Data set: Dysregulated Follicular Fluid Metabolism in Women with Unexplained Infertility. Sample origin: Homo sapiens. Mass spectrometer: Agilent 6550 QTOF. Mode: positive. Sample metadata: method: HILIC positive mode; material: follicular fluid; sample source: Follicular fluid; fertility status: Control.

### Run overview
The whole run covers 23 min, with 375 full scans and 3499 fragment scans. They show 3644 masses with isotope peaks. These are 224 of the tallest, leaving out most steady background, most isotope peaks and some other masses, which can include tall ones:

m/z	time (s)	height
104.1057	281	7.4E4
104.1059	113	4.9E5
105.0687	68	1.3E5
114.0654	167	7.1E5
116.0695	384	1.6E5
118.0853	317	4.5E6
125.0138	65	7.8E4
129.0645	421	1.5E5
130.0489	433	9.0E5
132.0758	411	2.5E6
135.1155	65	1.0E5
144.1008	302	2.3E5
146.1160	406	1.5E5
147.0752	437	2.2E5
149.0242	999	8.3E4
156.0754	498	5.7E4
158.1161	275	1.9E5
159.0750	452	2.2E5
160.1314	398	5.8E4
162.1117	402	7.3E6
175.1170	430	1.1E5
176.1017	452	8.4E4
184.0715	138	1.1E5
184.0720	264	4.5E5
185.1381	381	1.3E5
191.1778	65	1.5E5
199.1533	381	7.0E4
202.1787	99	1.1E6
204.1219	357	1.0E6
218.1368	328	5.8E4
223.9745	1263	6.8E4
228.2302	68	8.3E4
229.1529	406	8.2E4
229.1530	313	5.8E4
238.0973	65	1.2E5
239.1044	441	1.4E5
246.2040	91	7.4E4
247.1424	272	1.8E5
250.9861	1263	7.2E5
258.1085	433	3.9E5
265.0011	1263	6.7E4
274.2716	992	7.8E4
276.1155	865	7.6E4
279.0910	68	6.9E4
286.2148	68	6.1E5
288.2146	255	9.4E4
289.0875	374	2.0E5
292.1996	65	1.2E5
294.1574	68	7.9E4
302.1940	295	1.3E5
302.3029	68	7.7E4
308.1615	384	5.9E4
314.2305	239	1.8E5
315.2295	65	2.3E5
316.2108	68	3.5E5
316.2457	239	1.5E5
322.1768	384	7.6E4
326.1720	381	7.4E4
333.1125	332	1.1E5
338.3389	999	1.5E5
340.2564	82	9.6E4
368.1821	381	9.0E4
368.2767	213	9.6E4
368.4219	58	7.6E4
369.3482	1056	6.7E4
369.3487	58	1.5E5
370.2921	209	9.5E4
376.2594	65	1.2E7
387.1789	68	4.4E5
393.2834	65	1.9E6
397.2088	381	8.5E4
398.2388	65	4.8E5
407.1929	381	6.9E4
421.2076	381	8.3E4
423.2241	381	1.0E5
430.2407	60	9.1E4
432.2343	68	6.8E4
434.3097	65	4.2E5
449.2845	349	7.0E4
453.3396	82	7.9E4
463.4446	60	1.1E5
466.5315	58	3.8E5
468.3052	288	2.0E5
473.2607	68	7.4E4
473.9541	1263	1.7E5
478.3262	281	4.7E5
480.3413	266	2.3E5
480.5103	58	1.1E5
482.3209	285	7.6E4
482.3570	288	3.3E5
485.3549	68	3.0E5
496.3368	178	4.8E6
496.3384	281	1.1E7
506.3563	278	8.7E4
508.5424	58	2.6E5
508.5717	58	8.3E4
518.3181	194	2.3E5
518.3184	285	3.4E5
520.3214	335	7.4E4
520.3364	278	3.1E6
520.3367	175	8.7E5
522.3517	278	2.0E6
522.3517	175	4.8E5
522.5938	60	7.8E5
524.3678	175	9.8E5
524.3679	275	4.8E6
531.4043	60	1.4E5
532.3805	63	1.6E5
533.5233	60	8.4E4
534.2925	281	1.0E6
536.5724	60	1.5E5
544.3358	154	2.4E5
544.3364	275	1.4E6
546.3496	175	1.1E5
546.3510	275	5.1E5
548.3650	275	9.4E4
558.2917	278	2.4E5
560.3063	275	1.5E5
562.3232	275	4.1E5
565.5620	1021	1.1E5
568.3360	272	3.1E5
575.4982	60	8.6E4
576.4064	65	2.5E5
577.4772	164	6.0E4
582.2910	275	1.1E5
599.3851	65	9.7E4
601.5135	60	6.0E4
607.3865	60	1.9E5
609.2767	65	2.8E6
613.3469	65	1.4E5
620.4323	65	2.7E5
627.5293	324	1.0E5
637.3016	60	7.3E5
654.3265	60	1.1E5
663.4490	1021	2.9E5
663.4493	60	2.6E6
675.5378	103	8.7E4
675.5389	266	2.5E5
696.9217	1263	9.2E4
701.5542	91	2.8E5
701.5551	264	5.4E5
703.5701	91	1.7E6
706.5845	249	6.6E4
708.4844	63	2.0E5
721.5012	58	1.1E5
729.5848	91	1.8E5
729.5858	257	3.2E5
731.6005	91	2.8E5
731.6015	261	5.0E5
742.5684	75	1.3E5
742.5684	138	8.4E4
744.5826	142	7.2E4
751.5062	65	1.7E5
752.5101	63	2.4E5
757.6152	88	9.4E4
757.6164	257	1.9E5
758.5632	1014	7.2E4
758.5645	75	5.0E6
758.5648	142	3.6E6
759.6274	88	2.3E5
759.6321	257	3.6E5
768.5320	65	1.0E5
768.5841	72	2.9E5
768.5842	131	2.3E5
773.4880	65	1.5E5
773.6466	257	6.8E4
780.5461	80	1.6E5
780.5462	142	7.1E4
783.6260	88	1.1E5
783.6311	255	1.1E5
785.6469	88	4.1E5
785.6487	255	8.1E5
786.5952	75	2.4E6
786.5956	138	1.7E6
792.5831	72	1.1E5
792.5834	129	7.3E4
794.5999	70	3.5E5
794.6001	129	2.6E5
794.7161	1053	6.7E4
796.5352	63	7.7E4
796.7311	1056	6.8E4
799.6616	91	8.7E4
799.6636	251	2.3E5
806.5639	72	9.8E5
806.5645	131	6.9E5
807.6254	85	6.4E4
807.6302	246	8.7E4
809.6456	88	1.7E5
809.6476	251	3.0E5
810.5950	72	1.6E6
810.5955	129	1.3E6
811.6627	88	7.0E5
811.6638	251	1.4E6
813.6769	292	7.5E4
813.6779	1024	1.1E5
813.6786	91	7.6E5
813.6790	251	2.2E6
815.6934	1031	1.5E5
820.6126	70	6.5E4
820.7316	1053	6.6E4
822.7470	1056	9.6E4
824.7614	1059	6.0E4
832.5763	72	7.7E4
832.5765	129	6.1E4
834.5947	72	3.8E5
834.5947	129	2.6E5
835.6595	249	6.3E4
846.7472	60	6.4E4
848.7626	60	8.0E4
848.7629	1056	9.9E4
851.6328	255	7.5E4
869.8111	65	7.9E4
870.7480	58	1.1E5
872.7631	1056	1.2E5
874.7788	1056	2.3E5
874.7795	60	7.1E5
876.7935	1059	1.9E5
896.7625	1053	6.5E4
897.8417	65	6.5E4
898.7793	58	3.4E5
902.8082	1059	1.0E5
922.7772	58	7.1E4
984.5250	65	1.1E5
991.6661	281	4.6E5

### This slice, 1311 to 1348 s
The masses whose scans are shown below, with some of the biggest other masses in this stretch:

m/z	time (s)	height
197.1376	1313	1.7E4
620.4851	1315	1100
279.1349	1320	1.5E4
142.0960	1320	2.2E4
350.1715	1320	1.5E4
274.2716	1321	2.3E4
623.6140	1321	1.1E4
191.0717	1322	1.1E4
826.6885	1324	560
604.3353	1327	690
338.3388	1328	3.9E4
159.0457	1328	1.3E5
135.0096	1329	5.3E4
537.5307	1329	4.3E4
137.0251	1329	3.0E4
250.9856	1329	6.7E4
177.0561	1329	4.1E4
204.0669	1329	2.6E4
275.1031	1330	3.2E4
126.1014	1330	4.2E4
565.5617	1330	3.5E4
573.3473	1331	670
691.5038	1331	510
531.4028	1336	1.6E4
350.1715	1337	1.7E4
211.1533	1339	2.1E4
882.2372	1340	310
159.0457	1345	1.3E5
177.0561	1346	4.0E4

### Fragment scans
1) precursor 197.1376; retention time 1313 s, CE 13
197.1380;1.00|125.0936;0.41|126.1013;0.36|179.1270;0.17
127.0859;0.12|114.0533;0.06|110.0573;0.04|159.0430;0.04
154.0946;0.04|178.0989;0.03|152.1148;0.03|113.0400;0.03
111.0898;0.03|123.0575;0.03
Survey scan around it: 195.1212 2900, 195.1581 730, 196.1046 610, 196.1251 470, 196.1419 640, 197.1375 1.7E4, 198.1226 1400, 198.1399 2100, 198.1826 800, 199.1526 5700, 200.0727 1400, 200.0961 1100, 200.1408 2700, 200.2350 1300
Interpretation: Mass differences fit H2O to 179.1270. Ranked ion formulas (unconfirmed): C9H17N4O+, score 0.53. Top candidate: [M+H]+ of C9H16N4O. Under C9H17N4O+: assigned ions: 179.1270 C9H15N4+, 127.0859 C6H11N2O+, 126.1013 C6H12N3+, 111.0898 C6H11N2+.

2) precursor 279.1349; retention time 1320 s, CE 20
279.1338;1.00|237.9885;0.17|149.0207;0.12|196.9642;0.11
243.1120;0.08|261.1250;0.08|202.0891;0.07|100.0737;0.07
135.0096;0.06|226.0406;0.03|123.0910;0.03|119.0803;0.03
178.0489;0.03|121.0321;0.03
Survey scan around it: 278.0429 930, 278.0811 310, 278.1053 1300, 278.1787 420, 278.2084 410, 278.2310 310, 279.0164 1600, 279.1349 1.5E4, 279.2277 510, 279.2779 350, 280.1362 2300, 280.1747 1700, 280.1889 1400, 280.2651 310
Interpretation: Mass differences fit H2O to 261.1250. Low-mass fragments fit 119.0803 C4H11N2O2+.

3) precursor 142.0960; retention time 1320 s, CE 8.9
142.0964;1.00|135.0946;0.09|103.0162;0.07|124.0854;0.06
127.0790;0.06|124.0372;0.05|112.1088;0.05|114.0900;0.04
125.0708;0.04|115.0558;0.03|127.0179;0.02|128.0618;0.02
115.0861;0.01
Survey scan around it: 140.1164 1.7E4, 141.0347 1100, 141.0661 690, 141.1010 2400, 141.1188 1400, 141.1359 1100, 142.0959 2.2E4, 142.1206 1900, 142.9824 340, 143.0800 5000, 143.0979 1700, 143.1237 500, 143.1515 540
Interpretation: The ion is C6H12N3O+. A better scan would help confirm this.

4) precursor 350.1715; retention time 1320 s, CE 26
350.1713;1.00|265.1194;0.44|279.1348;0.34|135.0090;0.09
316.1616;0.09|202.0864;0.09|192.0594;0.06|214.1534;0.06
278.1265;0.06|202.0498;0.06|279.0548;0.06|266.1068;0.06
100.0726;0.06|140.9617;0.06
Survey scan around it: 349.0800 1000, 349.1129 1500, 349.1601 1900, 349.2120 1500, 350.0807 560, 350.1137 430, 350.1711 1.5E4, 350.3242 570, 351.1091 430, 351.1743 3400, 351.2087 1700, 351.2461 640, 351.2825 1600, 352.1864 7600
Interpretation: Ranked ion formulas (unconfirmed): C14H28N3O5S+, score 0.09.

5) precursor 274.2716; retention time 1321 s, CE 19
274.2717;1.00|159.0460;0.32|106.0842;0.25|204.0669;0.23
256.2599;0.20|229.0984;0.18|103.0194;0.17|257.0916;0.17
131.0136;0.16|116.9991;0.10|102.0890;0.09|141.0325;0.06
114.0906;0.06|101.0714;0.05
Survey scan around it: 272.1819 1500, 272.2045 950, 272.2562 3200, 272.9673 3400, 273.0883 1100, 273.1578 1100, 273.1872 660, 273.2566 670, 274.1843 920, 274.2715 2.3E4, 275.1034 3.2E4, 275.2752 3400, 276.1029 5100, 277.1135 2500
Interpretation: Likely formula C16H35NO2 ([M+H]+, ion C16H36NO2+).

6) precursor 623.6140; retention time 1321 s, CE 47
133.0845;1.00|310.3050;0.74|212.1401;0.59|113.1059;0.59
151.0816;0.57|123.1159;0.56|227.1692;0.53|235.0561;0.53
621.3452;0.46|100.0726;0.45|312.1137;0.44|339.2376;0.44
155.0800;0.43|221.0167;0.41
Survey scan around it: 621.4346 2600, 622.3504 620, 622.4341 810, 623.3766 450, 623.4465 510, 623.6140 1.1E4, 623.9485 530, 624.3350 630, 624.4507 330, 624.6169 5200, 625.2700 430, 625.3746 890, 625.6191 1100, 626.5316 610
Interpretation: Low-mass fragments fit 155.0800 C7H11N2O2+, 133.0845 C6H13O3+, 123.1159 C9H15+, 113.1059 C6H13N2+. Often a marker: 133.0845 (polyethylene glycol unit); isomers are possible.

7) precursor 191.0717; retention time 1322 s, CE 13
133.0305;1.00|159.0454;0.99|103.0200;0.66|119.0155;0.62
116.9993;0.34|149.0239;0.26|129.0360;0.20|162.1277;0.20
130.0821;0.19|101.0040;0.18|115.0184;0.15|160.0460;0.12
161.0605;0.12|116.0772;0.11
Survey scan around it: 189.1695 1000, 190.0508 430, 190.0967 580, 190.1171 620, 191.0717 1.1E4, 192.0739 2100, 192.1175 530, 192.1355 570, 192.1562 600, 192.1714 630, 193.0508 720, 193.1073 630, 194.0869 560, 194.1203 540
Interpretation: Mass differences fit CH2O to 161.0605, CH4O to 159.0454, C3H6 to 149.0239. Ranked ion formulas (unconfirmed): C8H15O3S+, score 0.54. Under C8H15O3S+: assigned ions: 161.0605 C7H13O2S+, 159.0454 C7H11O2S+, 133.0305 C5H9O2S+, 129.0360 C6H9OS+, 119.0155 C4H7O2S+, 116.9993 C4H5O2S+, 103.0200 C4H7OS+, 101.0040 C4H5OS+.

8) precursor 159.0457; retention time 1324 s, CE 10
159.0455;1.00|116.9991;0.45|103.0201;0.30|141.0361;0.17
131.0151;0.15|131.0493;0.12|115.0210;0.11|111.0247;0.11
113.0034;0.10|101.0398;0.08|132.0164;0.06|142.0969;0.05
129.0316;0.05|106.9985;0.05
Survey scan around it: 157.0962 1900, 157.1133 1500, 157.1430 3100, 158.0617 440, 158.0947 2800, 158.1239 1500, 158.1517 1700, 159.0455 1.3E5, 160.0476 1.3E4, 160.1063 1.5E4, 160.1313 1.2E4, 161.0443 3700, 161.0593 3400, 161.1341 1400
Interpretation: Mass differences fit H2O to 141.0361, C2H4 to 131.0151, C3H6 to 116.9991, C2H6O to 113.0034. Ranked ion formulas (unconfirmed): C7H11O2S+, score 0.68. Under C7H11O2S+: assigned ions: 141.0361 C7H9OS+, 131.0151 C5H7O2S+, 116.9991 C4H5O2S+, 115.0210 C5H7OS+, 113.0034 C5H5OS+, 111.0247 C6H7S+, 103.0201 C4H7OS+.

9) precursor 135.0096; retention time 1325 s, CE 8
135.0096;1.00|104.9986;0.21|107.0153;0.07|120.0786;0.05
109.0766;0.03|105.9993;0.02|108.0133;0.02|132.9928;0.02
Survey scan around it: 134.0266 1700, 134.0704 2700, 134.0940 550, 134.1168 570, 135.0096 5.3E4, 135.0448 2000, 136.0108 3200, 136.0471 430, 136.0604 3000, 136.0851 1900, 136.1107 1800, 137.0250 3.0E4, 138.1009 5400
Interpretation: Mass differences fit CO to 107.0153, CH2O to 104.9986.

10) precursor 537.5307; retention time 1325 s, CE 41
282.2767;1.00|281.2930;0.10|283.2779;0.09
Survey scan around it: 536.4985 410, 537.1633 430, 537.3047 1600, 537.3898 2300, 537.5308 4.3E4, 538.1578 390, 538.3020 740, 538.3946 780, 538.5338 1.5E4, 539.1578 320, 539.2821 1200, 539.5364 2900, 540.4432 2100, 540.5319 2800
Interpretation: Tentatively N-[2-(hexadecanoylamino)ethyl]hexadecanamide, CCCCCCCCCCCCCCCC(=O)NCCNC(=O)CCCCCCCCCCCCCCC or a related isomer (C34H68N2O2, [M+H]+). Confidence 0.67. Likely class: Fatty Acyls.
Peak formulas, by exact mass: 282.2767: C18H36NO+; 281.2930: C18H37N2+

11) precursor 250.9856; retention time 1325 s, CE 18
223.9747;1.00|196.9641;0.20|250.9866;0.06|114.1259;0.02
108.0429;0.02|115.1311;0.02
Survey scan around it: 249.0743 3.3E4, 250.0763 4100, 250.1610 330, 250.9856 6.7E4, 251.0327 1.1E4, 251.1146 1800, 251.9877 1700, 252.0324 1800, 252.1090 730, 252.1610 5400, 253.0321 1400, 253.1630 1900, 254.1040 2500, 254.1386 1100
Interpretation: Likely inorganic or metal-containing ion. A better scan would help confirm this. Confidence 0.78.

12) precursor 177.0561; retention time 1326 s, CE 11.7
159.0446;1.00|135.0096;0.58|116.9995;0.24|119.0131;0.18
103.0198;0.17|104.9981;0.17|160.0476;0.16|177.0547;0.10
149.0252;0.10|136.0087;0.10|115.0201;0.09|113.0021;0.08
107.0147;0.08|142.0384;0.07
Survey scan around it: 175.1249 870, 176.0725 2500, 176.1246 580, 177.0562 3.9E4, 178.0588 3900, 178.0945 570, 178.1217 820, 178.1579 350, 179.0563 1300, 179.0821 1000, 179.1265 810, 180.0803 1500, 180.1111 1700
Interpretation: Probably not a sample metabolite as such: aluminium adduct ion, AlC5H12NO4+. Confidence 0.73.

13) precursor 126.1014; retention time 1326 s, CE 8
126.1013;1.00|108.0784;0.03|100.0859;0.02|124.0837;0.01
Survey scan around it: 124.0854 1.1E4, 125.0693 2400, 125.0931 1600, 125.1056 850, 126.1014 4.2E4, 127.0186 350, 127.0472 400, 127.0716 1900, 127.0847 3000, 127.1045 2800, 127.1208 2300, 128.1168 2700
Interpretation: Ion formula probably C6H12N3+.

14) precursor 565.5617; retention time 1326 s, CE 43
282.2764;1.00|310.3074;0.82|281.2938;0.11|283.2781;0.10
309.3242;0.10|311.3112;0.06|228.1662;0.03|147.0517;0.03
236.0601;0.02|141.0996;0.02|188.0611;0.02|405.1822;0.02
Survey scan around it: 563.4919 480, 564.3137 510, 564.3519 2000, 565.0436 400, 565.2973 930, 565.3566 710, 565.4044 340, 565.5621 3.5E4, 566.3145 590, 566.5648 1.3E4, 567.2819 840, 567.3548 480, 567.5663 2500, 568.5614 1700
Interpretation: Tentatively N-[2-(hexadecanoylamino)ethyl]octadecanamide, CCCCCCCCCCCCCCCCCC(=O)NCCNC(=O)CCCCCCCCCCCCCCC or a related isomer (C36H72N2O2, [M+H]+). A better scan would help confirm this. Confidence 0.61.
Peak formulas, by exact mass: 310.3074: C20H40NO+; 309.3242: C20H41N2+; 282.2764: C18H36NO+

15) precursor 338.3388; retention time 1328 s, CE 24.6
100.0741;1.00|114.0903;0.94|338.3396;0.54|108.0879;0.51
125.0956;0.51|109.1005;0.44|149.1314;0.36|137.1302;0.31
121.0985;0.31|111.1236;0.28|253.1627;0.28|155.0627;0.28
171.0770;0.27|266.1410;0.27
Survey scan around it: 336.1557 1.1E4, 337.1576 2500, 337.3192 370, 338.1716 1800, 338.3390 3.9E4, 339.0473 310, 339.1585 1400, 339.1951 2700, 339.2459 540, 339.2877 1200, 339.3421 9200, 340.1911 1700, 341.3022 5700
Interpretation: Ion formula probably C22H44NO+. A better scan would help confirm this. Much of the strong signal is not assigned to this ion.

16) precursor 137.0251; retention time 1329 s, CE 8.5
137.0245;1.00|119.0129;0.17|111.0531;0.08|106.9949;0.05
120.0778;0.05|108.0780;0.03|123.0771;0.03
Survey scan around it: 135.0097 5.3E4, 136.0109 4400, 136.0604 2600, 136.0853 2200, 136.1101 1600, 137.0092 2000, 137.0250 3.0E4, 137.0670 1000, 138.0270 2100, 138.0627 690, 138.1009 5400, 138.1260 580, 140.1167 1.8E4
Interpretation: Ion formula probably C4H9O3S+. A better scan would help confirm this.

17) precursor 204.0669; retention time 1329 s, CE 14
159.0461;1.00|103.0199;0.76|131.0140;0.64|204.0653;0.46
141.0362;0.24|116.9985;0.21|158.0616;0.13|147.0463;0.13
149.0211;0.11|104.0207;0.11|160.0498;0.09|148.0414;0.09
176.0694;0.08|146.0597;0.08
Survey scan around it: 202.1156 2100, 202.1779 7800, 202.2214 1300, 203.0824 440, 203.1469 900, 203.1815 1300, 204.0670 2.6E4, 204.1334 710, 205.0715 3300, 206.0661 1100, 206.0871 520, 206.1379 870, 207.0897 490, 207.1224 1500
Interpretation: Mass differences fit CH3NO to 159.0461, CH2O2 to 158.0616.

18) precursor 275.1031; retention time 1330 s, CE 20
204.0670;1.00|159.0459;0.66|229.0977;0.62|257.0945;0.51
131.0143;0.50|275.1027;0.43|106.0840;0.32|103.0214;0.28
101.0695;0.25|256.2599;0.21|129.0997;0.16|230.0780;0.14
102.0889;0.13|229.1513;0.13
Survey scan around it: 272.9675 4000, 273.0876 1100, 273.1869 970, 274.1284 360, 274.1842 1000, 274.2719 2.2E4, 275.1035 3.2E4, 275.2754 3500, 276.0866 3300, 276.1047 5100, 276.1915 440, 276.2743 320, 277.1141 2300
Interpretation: Mass differences fit CH2O2 to 229.0977. Low-mass fragments fit 101.0695 C4H9N2O+. Ranked ion formulas (unconfirmed): C11H19N2O4S+, score 0.48.

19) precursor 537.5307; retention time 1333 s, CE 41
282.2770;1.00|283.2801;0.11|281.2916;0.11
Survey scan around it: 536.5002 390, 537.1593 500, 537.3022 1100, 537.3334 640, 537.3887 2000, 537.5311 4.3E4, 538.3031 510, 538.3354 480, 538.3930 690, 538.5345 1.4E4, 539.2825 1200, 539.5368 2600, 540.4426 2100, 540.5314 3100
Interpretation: Tentatively N-[2-(hexadecanoylamino)ethyl]hexadecanamide, CCCCCCCCCCCCCCCC(=O)NCCNC(=O)CCCCCCCCCCCCCCC or a related isomer (C34H68N2O2, [M+H]+). Confidence 0.50.
Peak formulas, by exact mass: 282.2770: C18H36NO+; 281.2916: C18H37N2+

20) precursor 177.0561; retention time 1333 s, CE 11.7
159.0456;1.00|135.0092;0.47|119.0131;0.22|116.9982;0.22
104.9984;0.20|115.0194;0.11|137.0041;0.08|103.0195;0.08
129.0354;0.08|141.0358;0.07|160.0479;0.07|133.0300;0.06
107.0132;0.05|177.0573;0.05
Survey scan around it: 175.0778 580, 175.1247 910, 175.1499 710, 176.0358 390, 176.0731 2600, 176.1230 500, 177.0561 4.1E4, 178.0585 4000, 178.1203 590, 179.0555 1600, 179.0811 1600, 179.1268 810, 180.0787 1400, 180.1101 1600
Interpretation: Probably not a sample metabolite as such: aluminium adduct ion, AlC5H12NO4+. Confidence 0.73.

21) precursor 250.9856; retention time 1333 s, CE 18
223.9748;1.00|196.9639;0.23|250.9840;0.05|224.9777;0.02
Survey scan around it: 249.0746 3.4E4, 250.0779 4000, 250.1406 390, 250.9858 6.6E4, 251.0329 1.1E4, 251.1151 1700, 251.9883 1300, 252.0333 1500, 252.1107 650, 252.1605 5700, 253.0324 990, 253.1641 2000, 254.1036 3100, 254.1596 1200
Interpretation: Likely inorganic or metal-containing ion. Confidence 0.80.

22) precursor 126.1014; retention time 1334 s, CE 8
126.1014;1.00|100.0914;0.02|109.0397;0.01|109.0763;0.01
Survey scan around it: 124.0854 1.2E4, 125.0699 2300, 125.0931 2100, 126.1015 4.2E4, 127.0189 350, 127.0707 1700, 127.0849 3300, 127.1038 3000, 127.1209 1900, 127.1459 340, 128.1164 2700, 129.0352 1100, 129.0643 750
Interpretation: The ion is C6H12N3+. A better scan would help confirm this.

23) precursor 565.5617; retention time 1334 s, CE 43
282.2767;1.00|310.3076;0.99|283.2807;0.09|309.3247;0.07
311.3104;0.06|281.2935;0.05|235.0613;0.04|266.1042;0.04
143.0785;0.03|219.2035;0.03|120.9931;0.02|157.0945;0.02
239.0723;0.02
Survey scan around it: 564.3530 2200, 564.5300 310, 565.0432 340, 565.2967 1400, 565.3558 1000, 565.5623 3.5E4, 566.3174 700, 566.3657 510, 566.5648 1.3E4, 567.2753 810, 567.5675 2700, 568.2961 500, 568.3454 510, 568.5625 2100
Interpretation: Likely N-[2-(hexadecanoylamino)ethyl]octadecanamide, CCCCCCCCCCCCCCCCCC(=O)NCCNC(=O)CCCCCCCCCCCCCCC or a close isomer (C36H72N2O2, [M+H]+). Confidence 0.71.
Peak formulas, by exact mass: 310.3076: C20H40NO+; 282.2767: C18H36NO+

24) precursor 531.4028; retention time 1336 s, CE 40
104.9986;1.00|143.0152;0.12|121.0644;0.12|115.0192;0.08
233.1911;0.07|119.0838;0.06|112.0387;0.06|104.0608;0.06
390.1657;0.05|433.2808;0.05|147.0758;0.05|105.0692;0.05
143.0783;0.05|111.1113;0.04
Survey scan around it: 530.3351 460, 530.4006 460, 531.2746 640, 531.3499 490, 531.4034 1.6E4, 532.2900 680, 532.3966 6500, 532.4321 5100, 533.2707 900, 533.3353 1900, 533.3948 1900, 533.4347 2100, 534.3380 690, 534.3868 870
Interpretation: Ion formula probably C30H59O5S+. This spectrum alone may not be enough to confirm it. Confidence 0.82.
Structure candidates for C30H58O5S [M+H]+, most likely first: 16% Didodecyl 3,3'-sulphinylbispropionate, CCCCCCCCCCCCOC(=O)CC[S+]([O-])CCC(=O)OCCCCCCCCCCCC; 5% CCCCCCCCCCCCOC(=O)CCSCC(O)C(=O)OCCCCCCCCCCCC; 3% CCCCCCCCCCCCOC(=O)CCSCCC(=O)OCCCCCCCCCCCCO (in silico); 76% something else
Peak formulas, by exact mass: 233.1911: C13H29OS+; 143.0152: C6H7O2S+; 121.0644: C8H9O+; 119.0838: C9H11+; 115.0192: C5H7OS+; 105.0692: C8H9+; 104.9986: C3H5O2S+

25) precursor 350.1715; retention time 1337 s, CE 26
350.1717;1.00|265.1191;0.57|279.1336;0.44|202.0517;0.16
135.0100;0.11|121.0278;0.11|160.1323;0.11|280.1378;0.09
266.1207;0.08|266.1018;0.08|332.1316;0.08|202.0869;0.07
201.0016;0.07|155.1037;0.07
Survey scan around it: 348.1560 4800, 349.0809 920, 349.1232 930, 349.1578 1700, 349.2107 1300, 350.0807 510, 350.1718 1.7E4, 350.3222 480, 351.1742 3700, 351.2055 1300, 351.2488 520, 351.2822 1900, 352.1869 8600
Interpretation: Ranked ion formulas (unconfirmed): C14H28N3O5S+, score 0.53. Top candidate: [M+H]+ of C14H27N3O5S. Under C14H28N3O5S+: assigned ions: 279.1336 C11H23N2O4S+, 265.1191 C10H21N2O4S+, 202.0869 C9H16NO2S+, 202.0517 C8H12NO3S+, 160.1323 C8H18NO2+, 135.0100 C4H7O3S+, 121.0278 C7H5O2+.

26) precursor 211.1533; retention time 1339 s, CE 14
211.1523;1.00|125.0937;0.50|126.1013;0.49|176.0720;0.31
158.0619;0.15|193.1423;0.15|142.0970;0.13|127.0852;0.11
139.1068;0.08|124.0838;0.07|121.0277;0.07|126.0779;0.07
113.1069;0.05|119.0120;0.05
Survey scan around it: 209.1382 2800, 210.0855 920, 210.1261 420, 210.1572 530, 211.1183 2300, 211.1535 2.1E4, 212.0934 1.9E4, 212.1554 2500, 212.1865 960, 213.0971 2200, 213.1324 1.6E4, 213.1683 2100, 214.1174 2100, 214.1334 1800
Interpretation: Mass differences fit H2O to 193.1423. Low-mass fragments fit 127.0852 C6H11N2O+, 126.1013 C6H12N3+.

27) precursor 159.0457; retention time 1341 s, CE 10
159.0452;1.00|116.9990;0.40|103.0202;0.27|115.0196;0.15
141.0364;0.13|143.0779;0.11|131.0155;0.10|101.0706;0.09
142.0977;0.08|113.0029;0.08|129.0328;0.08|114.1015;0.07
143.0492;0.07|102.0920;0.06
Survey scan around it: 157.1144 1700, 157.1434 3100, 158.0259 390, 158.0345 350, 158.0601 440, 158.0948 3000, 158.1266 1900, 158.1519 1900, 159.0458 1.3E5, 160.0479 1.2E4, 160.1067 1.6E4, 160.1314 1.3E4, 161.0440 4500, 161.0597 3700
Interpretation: Mass differences fit C2H4 to 131.0155, C3H6 to 116.9990, C2H6O to 113.0029.

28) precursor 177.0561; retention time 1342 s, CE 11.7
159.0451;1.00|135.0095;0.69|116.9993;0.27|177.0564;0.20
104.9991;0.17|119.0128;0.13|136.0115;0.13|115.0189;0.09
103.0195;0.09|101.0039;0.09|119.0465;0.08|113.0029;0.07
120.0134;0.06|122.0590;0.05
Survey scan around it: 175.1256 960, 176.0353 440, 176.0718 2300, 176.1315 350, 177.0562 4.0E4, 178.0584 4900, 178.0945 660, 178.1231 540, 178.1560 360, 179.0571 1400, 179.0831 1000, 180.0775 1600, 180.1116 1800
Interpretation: Probably not a sample metabolite as such: aluminium adduct ion, AlC5H12NO4+. Confidence 0.73.

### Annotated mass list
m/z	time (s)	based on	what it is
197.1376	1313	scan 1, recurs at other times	no label (perhaps background, or a peak's tail)
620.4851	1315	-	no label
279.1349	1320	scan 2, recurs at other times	no label (perhaps background, or a peak's tail)
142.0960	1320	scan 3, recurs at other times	probably C6H12N3O+ (perhaps background, or a peak's tail)
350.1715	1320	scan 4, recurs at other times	no label (perhaps background, or a peak's tail)
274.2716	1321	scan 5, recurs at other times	probably C16H35NO2 [M+H]+ (perhaps background, or a peak's tail)
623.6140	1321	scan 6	no label
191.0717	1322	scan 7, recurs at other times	no label (perhaps background, or a peak's tail)
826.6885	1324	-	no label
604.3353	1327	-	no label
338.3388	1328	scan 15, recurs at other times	tentatively C22H44NO+ (the spectrum may be mixed) (perhaps background, or a peak's tail)
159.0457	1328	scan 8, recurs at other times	no label (perhaps background, or a peak's tail)
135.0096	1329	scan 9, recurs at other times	no label (perhaps background, or a peak's tail)
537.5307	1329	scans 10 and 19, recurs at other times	tentatively N-[2-(hexadecanoylamino)ethyl]hexadecanamide or an isomer, C34H68N2O2 [M+H]+, usually a lab contaminant (perhaps background, or a peak's tail)
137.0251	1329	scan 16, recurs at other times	tentatively C4H9O3S+ (perhaps background, or a peak's tail)
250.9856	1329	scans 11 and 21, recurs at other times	probably an inorganic or metal-containing ion (perhaps background, or a peak's tail)
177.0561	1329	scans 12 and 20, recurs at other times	probably an aluminium adduct ion (perhaps background, or a peak's tail)
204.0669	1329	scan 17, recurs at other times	no label (perhaps background, or a peak's tail)
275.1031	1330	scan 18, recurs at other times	no label (perhaps background, or a peak's tail)
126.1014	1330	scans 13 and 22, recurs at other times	tentatively C6H12N3+ (perhaps background, or a peak's tail)
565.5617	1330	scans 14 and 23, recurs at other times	likely N-[2-(hexadecanoylamino)ethyl]octadecanamide or an isomer, C36H72N2O2 [M+H]+, usually a lab contaminant (perhaps background, or a peak's tail)
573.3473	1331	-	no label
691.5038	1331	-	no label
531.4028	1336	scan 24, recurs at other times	tentatively C30H59O5S+ (perhaps background, or a peak's tail)
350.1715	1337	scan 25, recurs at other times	no label (perhaps background, or a peak's tail)
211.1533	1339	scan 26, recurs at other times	no label (perhaps background, or a peak's tail)
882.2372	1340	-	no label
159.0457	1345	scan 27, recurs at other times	no label (perhaps background, or a peak's tail)
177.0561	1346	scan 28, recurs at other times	probably an aluminium adduct ion (perhaps background, or a peak's tail)